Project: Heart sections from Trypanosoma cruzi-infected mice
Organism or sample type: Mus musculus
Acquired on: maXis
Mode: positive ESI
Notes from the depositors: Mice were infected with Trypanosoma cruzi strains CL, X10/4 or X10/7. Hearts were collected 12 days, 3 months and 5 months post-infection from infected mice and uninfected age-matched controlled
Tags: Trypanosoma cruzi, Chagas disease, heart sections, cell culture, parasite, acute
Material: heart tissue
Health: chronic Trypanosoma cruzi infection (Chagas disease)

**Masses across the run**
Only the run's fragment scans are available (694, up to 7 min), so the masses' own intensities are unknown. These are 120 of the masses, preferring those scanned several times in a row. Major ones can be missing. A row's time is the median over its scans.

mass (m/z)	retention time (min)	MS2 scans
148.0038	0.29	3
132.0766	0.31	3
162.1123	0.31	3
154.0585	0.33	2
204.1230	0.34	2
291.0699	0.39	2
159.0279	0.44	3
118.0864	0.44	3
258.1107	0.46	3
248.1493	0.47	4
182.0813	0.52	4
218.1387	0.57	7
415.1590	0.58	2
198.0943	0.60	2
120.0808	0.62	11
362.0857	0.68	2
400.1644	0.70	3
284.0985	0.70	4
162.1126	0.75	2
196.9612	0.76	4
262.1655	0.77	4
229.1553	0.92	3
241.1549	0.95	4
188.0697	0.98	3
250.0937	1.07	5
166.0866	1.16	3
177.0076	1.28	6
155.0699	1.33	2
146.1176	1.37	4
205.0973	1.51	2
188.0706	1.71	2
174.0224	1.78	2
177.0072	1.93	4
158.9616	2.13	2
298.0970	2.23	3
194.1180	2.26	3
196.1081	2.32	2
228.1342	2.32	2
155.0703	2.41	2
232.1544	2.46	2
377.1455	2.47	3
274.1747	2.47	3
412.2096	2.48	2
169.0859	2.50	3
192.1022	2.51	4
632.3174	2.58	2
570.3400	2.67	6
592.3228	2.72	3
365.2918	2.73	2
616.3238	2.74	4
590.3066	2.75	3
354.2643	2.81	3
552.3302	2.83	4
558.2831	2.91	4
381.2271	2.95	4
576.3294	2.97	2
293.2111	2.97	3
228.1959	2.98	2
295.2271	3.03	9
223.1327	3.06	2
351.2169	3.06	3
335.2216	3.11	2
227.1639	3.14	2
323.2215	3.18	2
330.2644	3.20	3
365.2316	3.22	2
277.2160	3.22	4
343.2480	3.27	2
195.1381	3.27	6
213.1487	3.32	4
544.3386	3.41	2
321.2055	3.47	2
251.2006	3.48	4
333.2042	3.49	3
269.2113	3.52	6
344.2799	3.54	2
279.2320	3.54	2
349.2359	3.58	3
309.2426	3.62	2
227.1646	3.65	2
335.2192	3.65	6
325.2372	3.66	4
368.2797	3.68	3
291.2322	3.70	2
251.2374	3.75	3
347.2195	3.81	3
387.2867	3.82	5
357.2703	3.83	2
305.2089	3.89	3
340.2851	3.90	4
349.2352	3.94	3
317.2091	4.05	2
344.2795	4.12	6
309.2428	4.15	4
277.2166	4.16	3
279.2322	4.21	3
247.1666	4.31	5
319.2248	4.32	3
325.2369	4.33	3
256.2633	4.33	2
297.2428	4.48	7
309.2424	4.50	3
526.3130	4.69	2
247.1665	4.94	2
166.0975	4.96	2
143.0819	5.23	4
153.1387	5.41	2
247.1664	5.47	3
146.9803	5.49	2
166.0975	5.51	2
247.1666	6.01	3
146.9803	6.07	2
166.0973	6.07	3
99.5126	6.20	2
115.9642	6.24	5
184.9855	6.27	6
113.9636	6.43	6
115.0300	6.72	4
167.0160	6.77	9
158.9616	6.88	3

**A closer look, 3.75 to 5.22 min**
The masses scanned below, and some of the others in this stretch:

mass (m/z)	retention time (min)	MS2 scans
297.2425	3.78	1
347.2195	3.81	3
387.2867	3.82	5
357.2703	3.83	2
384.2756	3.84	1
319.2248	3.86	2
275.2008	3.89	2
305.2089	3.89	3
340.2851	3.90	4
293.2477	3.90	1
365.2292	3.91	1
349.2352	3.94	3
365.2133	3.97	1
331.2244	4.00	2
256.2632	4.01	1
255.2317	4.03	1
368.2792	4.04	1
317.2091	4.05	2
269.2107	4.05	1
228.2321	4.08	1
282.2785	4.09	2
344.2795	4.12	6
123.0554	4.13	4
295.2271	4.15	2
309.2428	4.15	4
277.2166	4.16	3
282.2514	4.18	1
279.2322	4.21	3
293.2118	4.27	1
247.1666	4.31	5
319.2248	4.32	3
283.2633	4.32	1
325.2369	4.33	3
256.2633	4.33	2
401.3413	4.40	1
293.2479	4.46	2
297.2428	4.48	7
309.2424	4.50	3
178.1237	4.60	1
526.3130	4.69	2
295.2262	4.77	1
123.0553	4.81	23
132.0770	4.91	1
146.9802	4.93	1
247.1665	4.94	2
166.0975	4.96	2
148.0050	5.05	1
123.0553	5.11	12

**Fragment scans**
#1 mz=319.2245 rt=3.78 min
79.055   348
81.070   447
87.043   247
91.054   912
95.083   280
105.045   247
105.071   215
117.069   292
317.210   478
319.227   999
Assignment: Ion formula C18H32NaO3+; adduct and structure open. Another ion of the same compound would help confirm this.
Fragment ions: m/z 319.227 C18H32NaO3+ precursor; m/z 117.069 C9H9+; m/z 105.071 C8H9+; m/z 91.054 C7H7+; m/z 87.043 C4H7O2+; m/z 81.070 C6H9+; m/z 79.055 C6H7+

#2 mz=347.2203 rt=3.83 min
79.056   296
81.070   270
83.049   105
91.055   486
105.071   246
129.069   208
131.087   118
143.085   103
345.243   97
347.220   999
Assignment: Ion formula C21H31O4+; adduct and structure open.
Fragment ions: m/z 347.220 C21H31O4+ precursor; m/z 143.085 C11H11+; m/z 131.087 C10H11+; m/z 129.069 C10H9+; m/z 105.071 C8H9+; m/z 91.055 C7H7+; m/z 83.049 C5H7O+; m/z 81.070 C6H9+

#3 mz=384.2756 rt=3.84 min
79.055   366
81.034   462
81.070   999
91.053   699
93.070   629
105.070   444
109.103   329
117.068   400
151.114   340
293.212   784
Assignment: Tentative composition C21H38NO5+.
Fragment ions: m/z 293.212 C18H29O3+ (C3H9NO2 lost); m/z 117.068 C9H9+; m/z 109.103 C8H13+; m/z 105.070 C8H9+; m/z 93.070 C7H9+; m/z 91.053 C7H7+; m/z 81.070 C6H9+; m/z 81.034 C5H5O+; m/z 79.055 C6H7+

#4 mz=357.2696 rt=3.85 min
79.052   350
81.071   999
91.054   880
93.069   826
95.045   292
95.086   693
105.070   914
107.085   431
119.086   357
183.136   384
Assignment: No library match. No confident formula. Low-mass fragments fit 119.086 C9H11+, 105.070 C8H9+, 95.086 C7H11+, 81.071 C6H9+.

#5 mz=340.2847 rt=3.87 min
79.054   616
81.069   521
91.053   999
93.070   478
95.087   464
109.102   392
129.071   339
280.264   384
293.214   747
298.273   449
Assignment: Ion formula C20H38NO3+; adduct and structure open.
Fragment ions: m/z 298.273 C18H36NO2+ (C2H2O lost); m/z 280.264 C18H34NO+ (C2H4O2 lost); m/z 129.071 C10H9+; m/z 109.102 C8H13+; m/z 95.087 C7H11+; m/z 93.070 C7H9+; m/z 91.053 C7H7+; m/z 81.069 C6H9+; m/z 79.054 C6H7+

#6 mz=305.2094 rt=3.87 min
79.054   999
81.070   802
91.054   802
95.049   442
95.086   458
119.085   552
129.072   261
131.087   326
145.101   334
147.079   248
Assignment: Ion formula C19H29O3+; adduct and structure open.
Fragment ions: m/z 147.079 C10H11O+; m/z 145.101 C11H13+; m/z 131.087 C10H11+; m/z 119.085 C9H11+; m/z 95.086 C7H11+; m/z 95.049 C6H7O+; m/z 91.054 C7H7+; m/z 81.070 C6H9+; m/z 79.054 C6H7+

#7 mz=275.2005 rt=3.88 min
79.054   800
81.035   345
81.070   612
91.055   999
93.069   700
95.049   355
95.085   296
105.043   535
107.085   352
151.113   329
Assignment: Tentatively Nandrolone, CC12CCC3C4CCC(=O)C=C4CCC3C1CCC2O (C18H26O2, [M+H]+).
Candidates for C18H26O2 [M+H]+, with the chance of each: Nandrolone, CC12CCC3C4CCC(=O)C=C4CCC3C1CCC2O 0.57; 17beta-hydroxy-3-oxo-19-nor-5alpha-androst-1-ene, CC12CCC3C4=CCC(=O)CC4CCC3C1CCC2O 0.12; not listed 0.31
Fragment ions: m/z 107.085 C8H11+; m/z 95.085 C7H11+; m/z 95.049 C6H7O+; m/z 93.069 C7H9+; m/z 91.055 C7H7+; m/z 81.070 C6H9+; m/z 81.035 C5H5O+; m/z 79.054 C6H7+

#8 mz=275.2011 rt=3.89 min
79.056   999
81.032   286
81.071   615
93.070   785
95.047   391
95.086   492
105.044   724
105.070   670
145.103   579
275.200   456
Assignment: Ion formula C18H27O2+; adduct and structure open.
Candidates for C18H26O2 [M+H]+, with the chance of each: Nandrolone, CC12CCC3C4CCC(=O)C=C4CCC3C1CCC2O 0.40; not listed 0.60
Fragment ions: m/z 275.200 C18H27O2+ precursor; m/z 145.103 C11H13+; m/z 105.070 C8H9+; m/z 95.086 C7H11+; m/z 93.070 C7H9+; m/z 81.071 C6H9+; m/z 81.032 C5H5O+; m/z 79.056 C6H7+

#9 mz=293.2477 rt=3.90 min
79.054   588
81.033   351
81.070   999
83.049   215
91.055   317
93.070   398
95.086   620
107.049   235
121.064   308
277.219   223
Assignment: Ion formula C19H33O2+; adduct and structure open.
Fragment ions: m/z 121.064 C8H9O+; m/z 107.049 C7H7O+; m/z 95.086 C7H11+; m/z 93.070 C7H9+; m/z 91.055 C7H7+; m/z 83.049 C5H7O+; m/z 81.070 C6H9+; m/z 81.033 C5H5O+; m/z 79.054 C6H7+

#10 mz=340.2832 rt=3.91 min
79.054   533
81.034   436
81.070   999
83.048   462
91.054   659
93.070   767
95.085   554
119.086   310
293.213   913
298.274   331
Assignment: Tentative composition C20H38NO3+.
Fragment ions: m/z 298.274 C18H36NO2+ (C2H2O lost); m/z 119.086 C9H11+; m/z 95.085 C7H11+; m/z 93.070 C7H9+; m/z 91.054 C7H7+; m/z 83.048 C5H7O+; m/z 81.070 C6H9+; m/z 81.034 C5H5O+; m/z 79.054 C6H7+

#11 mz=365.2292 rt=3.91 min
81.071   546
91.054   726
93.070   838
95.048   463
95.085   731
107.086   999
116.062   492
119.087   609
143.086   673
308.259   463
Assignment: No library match. Candidate ion formulas, none certain: C16H33N2O7+, score 0.15. Low-mass fragments fit 143.086 C11H11+, 107.086 C8H11+, 93.070 C7H9+, 81.071 C6H9+.

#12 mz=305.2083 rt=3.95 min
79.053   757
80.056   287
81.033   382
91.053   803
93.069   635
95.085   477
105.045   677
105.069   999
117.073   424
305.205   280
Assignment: Tentative composition C19H29O3+. A better scan would help confirm this.
Candidates for C19H28O3 [M+H]+, with the chance of each: 2-hydroxytestosterone, CC12CC(O)C(=O)C=C1CCC1C2CCC2(C)C(O)CCC12 0.06; 19-Hydroxytestosterone, CC12CCC3C(CCC4=CC(=O)CCC43CO)C1CCC2O 0.04; not listed 0.90
Fragment ions: m/z 105.069 C8H9+; m/z 95.085 C7H11+; m/z 93.069 C7H9+; m/z 91.053 C7H7+; m/z 81.033 C5H5O+; m/z 79.053 C6H7+

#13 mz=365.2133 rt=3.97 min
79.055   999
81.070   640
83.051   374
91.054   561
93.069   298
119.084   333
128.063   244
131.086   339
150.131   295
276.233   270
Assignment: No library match. No confident formula. Low-mass fragments fit 131.086 C10H11+, 79.055 C6H7+.

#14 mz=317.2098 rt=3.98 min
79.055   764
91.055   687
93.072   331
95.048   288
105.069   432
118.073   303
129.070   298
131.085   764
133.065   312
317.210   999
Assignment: Ion formula C20H29O3+; adduct and structure open.
Fragment ions: m/z 317.210 C20H29O3+ precursor; m/z 133.065 C9H9O+; m/z 131.085 C10H11+; m/z 129.070 C10H9+; m/z 105.069 C8H9+; m/z 95.048 C6H7O+; m/z 91.055 C7H7+; m/z 79.055 C6H7+

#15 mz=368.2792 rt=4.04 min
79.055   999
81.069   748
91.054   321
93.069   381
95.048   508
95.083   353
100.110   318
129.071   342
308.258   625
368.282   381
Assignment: Ion formula C21H38NO4+; adduct and structure open.
Fragment ions: m/z 368.282 C21H38NO4+ precursor; m/z 308.258 C19H34NO2+ (C2H4O2 lost); m/z 129.071 C10H9+; m/z 95.048 C6H7O+; m/z 93.069 C7H9+; m/z 91.054 C7H7+; m/z 81.069 C6H9+; m/z 79.055 C6H7+

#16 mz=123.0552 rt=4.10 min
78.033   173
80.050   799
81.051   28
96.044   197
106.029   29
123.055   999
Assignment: Nicotinamide, NC(=O)c1cccnc1; C6H6N2O, [M+H]+. No standard was run.
Candidates for C6H6N2O [M+H]+, with the chance of each: Nicotinamide, NC(=O)c1cccnc1 0.90; not listed 0.10
Fragment ions: m/z 123.055 C6H7N2O+ precursor; m/z 96.044 C5H6NO+ (HCN lost); m/z 80.050 C5H6N+ (HNCO lost); m/z 78.033 C5H4N+ (CH3NO lost)

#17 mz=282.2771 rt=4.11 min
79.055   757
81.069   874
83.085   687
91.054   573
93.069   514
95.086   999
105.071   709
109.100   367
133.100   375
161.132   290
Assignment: Tentative composition C18H36NO+. A better scan would help confirm this.
Fragment ions: m/z 133.100 C10H13+; m/z 109.100 C8H13+; m/z 105.071 C8H9+; m/z 95.086 C7H11+; m/z 93.069 C7H9+; m/z 91.054 C7H7+; m/z 83.085 C6H11+; m/z 81.069 C6H9+; m/z 79.055 C6H7+

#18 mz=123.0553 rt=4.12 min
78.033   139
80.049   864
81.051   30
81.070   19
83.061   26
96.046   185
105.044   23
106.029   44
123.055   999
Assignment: Nicotinamide, NC(=O)c1cccnc1; C6H6N2O, [M+H]+. No standard was run.
Candidates for C6H6N2O [M+H]+, with the chance of each: Nicotinamide, NC(=O)c1cccnc1 0.90; not listed 0.10
Fragment ions: m/z 123.055 C6H7N2O+ precursor; m/z 106.029 C6H4NO+ (NH3 lost); m/z 96.046 C5H6NO+ (HCN lost); m/z 80.049 C5H6N+ (HNCO lost); m/z 78.033 C5H4N+ (CH3NO lost)

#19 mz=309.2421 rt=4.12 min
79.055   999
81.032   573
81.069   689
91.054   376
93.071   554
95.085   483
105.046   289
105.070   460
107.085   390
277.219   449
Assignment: Ion formula C19H33O3+; adduct and structure open. Class: Fatty Acyls.
Fragment ions: m/z 107.085 C8H11+; m/z 105.070 C8H9+; m/z 95.085 C7H11+; m/z 93.071 C7H9+; m/z 91.054 C7H7+; m/z 81.069 C6H9+; m/z 81.032 C5H5O+; m/z 79.055 C6H7+

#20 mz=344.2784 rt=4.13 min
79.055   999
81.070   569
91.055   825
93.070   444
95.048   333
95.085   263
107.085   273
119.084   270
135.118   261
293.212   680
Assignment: Tentative composition C19H38NO4+.
Fragment ions: m/z 135.118 C10H15+; m/z 107.085 C8H11+; m/z 95.085 C7H11+; m/z 95.048 C6H7O+; m/z 93.070 C7H9+; m/z 91.055 C7H7+; m/z 81.070 C6H9+; m/z 79.055 C6H7+

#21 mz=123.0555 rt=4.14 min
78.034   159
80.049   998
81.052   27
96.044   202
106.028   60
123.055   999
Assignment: Nicotinamide, NC(=O)c1cccnc1; C6H6N2O, [M+H]+. No standard was run.
Candidates for C6H6N2O [M+H]+, with the chance of each: Nicotinamide, NC(=O)c1cccnc1 0.91; not listed 0.09
Fragment ions: m/z 123.055 C6H7N2O+ precursor; m/z 106.028 C6H4NO+ (NH3 lost); m/z 96.044 C5H6NO+ (HCN lost); m/z 80.049 C5H6N+ (HNCO lost); m/z 78.034 C5H4N+ (CH3NO lost)

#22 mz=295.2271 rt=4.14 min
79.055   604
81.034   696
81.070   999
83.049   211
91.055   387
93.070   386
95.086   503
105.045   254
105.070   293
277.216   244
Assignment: Tentative composition C18H31O3+.
Fragment ions: m/z 277.216 C18H29O2+ (H2O lost); m/z 105.070 C8H9+; m/z 95.086 C7H11+; m/z 93.070 C7H9+; m/z 91.055 C7H7+; m/z 83.049 C5H7O+; m/z 81.070 C6H9+; m/z 81.034 C5H5O+; m/z 79.055 C6H7+

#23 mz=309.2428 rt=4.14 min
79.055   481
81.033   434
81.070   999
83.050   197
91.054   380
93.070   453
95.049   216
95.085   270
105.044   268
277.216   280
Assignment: Ion formula C19H33O3+; adduct and structure open.
Fragment ions: m/z 277.216 C18H29O2+ (CH4O lost); m/z 95.085 C7H11+; m/z 95.049 C6H7O+; m/z 93.070 C7H9+; m/z 91.054 C7H7+; m/z 83.050 C5H7O+; m/z 81.070 C6H9+; m/z 81.033 C5H5O+; m/z 79.055 C6H7+

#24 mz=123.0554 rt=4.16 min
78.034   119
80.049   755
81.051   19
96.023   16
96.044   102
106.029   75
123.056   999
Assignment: Nicotinamide, NC(=O)c1cccnc1; C6H6N2O, [M+H]+. No standard was run.
Candidates for C6H6N2O [M+H]+, with the chance of each: Nicotinamide, NC(=O)c1cccnc1 0.90; not listed 0.10
Fragment ions: m/z 123.056 C6H7N2O+ precursor; m/z 106.029 C6H4NO+ (NH3 lost); m/z 96.044 C5H6NO+ (HCN lost); m/z 80.049 C5H6N+ (HNCO lost); m/z 78.034 C5H4N+ (CH3NO lost)

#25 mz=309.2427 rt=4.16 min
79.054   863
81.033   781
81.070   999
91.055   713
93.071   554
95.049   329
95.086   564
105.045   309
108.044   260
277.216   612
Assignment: Ion formula C19H33O3+; adduct and structure open.
Fragment ions: m/z 277.216 C18H29O2+ (CH4O lost); m/z 95.086 C7H11+; m/z 95.049 C6H7O+; m/z 93.071 C7H9+; m/z 91.055 C7H7+; m/z 81.070 C6H9+; m/z 81.033 C5H5O+; m/z 79.054 C6H7+

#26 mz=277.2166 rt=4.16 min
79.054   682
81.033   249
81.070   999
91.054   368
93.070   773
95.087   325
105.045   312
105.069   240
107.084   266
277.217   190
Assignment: Ion formula C18H29O2+; adduct and structure open.
Fragment ions: m/z 277.217 C18H29O2+ precursor; m/z 107.084 C8H11+; m/z 105.069 C8H9+; m/z 95.087 C7H11+; m/z 93.070 C7H9+; m/z 91.054 C7H7+; m/z 81.070 C6H9+; m/z 81.033 C5H5O+; m/z 79.054 C6H7+

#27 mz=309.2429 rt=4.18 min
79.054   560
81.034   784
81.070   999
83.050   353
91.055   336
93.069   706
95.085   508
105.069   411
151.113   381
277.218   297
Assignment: Ion formula C19H33O3+; adduct and structure open.
Fragment ions: m/z 277.218 C18H29O2+ (CH4O lost); m/z 151.113 C10H15O+; m/z 105.069 C8H9+; m/z 95.085 C7H11+; m/z 93.069 C7H9+; m/z 91.055 C7H7+; m/z 83.050 C5H7O+; m/z 81.070 C6H9+; m/z 81.034 C5H5O+; m/z 79.054 C6H7+

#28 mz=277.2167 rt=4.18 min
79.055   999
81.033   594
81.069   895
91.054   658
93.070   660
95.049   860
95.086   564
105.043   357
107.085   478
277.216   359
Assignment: Ion formula C18H29O2+; adduct and structure open.
Fragment ions: m/z 277.216 C18H29O2+ precursor; m/z 107.085 C8H11+; m/z 95.086 C7H11+; m/z 95.049 C6H7O+; m/z 93.070 C7H9+; m/z 91.054 C7H7+; m/z 81.069 C6H9+; m/z 81.033 C5H5O+; m/z 79.055 C6H7+

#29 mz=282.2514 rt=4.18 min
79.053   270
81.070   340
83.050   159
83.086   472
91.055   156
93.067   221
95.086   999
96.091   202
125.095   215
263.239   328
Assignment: Ion formula C18H33O2+; adduct and structure open. The selected precursor is its M+1 isotope peak.

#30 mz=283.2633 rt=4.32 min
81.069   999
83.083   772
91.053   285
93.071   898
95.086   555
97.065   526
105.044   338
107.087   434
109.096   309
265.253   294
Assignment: Ion formula C18H35O2+; adduct and structure open.
Candidates for C18H34O2 [M+H]+, with the chance of each: 5-tetradecyloxolan-2-one, CCCCCCCCCCCCCCC1CCC(=O)O1 0.24; not listed 0.76
Fragment ions: m/z 265.253 C18H33O+ (H2O lost); m/z 107.087 C8H11+; m/z 97.065 C6H9O+; m/z 95.086 C7H11+; m/z 93.071 C7H9+; m/z 91.053 C7H7+; m/z 81.069 C6H9+

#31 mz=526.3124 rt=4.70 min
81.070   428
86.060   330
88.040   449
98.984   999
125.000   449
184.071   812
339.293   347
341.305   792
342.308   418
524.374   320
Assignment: Likely the lipid LPS 18:0 (C24H48NO9P, [M+H]+). A better scan would help confirm this.
Fragment ions: m/z 341.305 C21H41O3+; m/z 125.000 C2H6O4P+; m/z 98.984 H4O4P+; m/z 88.040 C3H6NO2+; m/z 86.060 C4H8NO+; m/z 81.070 C6H9+

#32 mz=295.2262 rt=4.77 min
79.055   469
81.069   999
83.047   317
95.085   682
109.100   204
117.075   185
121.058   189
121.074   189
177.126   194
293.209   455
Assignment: Ion formula C18H31O3+; adduct and structure open.

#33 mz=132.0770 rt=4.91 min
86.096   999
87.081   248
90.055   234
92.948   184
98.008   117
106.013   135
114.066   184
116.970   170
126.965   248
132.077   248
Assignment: Ion formula C4H10N3O2+; adduct and structure open. A better scan would help confirm this. Much of the strong signal is not assigned to this ion.

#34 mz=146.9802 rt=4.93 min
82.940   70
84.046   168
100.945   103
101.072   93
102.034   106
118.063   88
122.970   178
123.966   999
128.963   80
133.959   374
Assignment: Reads as inorganic or metal-containing ion.

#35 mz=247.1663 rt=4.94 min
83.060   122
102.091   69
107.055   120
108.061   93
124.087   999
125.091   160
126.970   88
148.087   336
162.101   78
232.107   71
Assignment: Tentative composition C12H19N6+.
Fragment ions: m/z 162.101 C9H12N3+ (C3H7N3 lost); m/z 148.087 C8H10N3+ (C4H9N3 lost); m/z 124.087 C6H10N3+; m/z 83.060 C4H7N2+

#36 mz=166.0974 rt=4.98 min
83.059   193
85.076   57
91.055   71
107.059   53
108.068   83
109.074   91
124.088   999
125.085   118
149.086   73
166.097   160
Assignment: Ion C8H12N3O+, likely [M+H]+ of C8H11N3O; structure open.
Candidates for C8H11N3O [M+H]+, with the chance of each: N-(2,5-dimethylpyrimidin-4-yl)acetamide, CC(=O)Nc1nc(C)ncc1C (in silico) 0.09; CC(=O)Nc1cnc(C)nc1C (in silico) 0.04; CC(=O)Nc1nc(C)cnc1C (in silico) 0.04; not listed 0.83
Fragment ions: m/z 166.097 C8H12N3O+ precursor; m/z 124.088 C6H10N3+ (C2H2O lost); m/z 109.074 C6H9N2+ (C2H3NO lost); m/z 107.059 C6H7N2+ (C2H5NO lost); m/z 91.055 C7H7+ (CH5N3O lost); m/z 85.076 C4H9N2+ (C4H3NO lost); m/z 83.059 C4H7N2+ (C4H5NO lost)

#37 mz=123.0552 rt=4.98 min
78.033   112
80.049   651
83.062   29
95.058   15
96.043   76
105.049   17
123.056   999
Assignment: [M+H]+ of C6H6N2O, probably Nicotinamide, NC(=O)c1cccnc1.
Candidates for C6H6N2O [M+H]+, with the chance of each: Nicotinamide, NC(=O)c1cccnc1 0.90; not listed 0.10
Fragment ions: m/z 123.056 C6H7N2O+ precursor; m/z 96.043 C5H6NO+ (HCN lost); m/z 80.049 C5H6N+ (HNCO lost); m/z 78.033 C5H4N+ (CH3NO lost)

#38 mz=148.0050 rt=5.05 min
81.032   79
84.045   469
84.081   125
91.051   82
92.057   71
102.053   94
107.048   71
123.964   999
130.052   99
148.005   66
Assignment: Reads as inorganic or metal-containing ion.

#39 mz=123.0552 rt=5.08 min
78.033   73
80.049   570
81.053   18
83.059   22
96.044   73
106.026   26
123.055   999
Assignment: [M+H]+ of C6H6N2O, probably Nicotinamide, NC(=O)c1cccnc1. Class: Pyridines and derivatives.
Candidates for C6H6N2O [M+H]+, with the chance of each: Nicotinamide, NC(=O)c1cccnc1 0.90; not listed 0.10
Fragment ions: m/z 123.055 C6H7N2O+ precursor; m/z 96.044 C5H6NO+ (HCN lost); m/z 80.049 C5H6N+ (HNCO lost); m/z 78.033 C5H4N+ (CH3NO lost)

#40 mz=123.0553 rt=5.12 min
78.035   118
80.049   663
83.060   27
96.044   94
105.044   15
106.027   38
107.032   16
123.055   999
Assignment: [M+H]+ of C6H6N2O, probably Nicotinamide, NC(=O)c1cccnc1. Class: Pyridines and derivatives.
Candidates for C6H6N2O [M+H]+, with the chance of each: Nicotinamide, NC(=O)c1cccnc1 0.90; not listed 0.10
Fragment ions: m/z 123.055 C6H7N2O+ precursor; m/z 96.044 C5H6NO+ (HCN lost); m/z 80.049 C5H6N+ (HNCO lost); m/z 78.035 C5H4N+ (CH3NO lost)

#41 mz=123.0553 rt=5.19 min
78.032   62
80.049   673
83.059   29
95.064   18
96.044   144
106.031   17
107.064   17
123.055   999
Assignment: [M+H]+ of C6H6N2O, probably Nicotinamide, NC(=O)c1cccnc1. Class: Pyridines and derivatives.
Candidates for C6H6N2O [M+H]+, with the chance of each: Nicotinamide, NC(=O)c1cccnc1 0.90; not listed 0.10
Fragment ions: m/z 123.055 C6H7N2O+ precursor; m/z 96.044 C5H6NO+ (HCN lost); m/z 80.049 C5H6N+ (HNCO lost); m/z 78.032 C5H4N+ (CH3NO lost)

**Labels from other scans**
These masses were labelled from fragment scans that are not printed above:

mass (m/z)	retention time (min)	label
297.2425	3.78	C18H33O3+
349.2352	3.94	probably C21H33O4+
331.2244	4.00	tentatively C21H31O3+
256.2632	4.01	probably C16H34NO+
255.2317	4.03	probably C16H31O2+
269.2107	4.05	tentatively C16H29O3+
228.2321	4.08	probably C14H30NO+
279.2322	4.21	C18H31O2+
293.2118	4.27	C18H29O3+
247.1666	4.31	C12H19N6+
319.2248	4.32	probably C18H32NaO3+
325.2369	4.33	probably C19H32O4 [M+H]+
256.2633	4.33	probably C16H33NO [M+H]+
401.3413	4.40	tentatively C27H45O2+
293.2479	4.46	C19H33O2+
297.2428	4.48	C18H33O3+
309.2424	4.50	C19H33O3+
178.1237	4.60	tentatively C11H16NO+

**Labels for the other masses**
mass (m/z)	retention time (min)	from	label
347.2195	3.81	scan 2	C21H31O4+
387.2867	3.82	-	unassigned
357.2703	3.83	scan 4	unassigned
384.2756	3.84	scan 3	tentatively C21H38NO5+
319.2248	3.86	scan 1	probably C18H32NaO3+
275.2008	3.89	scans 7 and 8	tentatively Nandrolone, C18H26O2 [M+H]+
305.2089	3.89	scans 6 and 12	C19H29O3+
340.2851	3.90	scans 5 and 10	C20H38NO3+
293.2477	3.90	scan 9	C19H33O2+
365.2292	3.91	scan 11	unassigned
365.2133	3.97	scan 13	unassigned
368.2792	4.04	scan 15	C21H38NO4+
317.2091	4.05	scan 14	C20H29O3+
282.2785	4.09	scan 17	tentatively C18H36NO+
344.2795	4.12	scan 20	tentatively C19H38NO4+
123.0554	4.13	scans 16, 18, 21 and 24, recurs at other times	Nicotinamide, C6H6N2O [M+H]+ (perhaps background, or a peak's tail)
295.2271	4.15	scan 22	tentatively C18H31O3+
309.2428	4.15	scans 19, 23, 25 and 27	C19H33O3+
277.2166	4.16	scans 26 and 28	C18H29O2+
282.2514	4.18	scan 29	perhaps an isotope peak of C18H33O2+
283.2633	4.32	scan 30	C18H35O2+
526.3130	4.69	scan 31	likely LPS 18:0, C24H48NO9P [M+H]+
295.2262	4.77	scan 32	probably C18H31O3+
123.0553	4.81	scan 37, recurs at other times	likely Nicotinamide, C6H6N2O [M+H]+ (perhaps background, or a peak's tail)
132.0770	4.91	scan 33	probably C4H10N3O2+ (the spectrum may be mixed)
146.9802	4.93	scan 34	probably an inorganic or metal-containing ion
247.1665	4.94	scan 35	tentatively C12H19N6+
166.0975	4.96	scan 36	probably C8H11N3O [M+H]+
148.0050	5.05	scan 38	probably an inorganic or metal-containing ion
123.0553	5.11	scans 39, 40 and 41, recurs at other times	likely Nicotinamide, C6H6N2O [M+H]+ (perhaps background, or a peak's tail)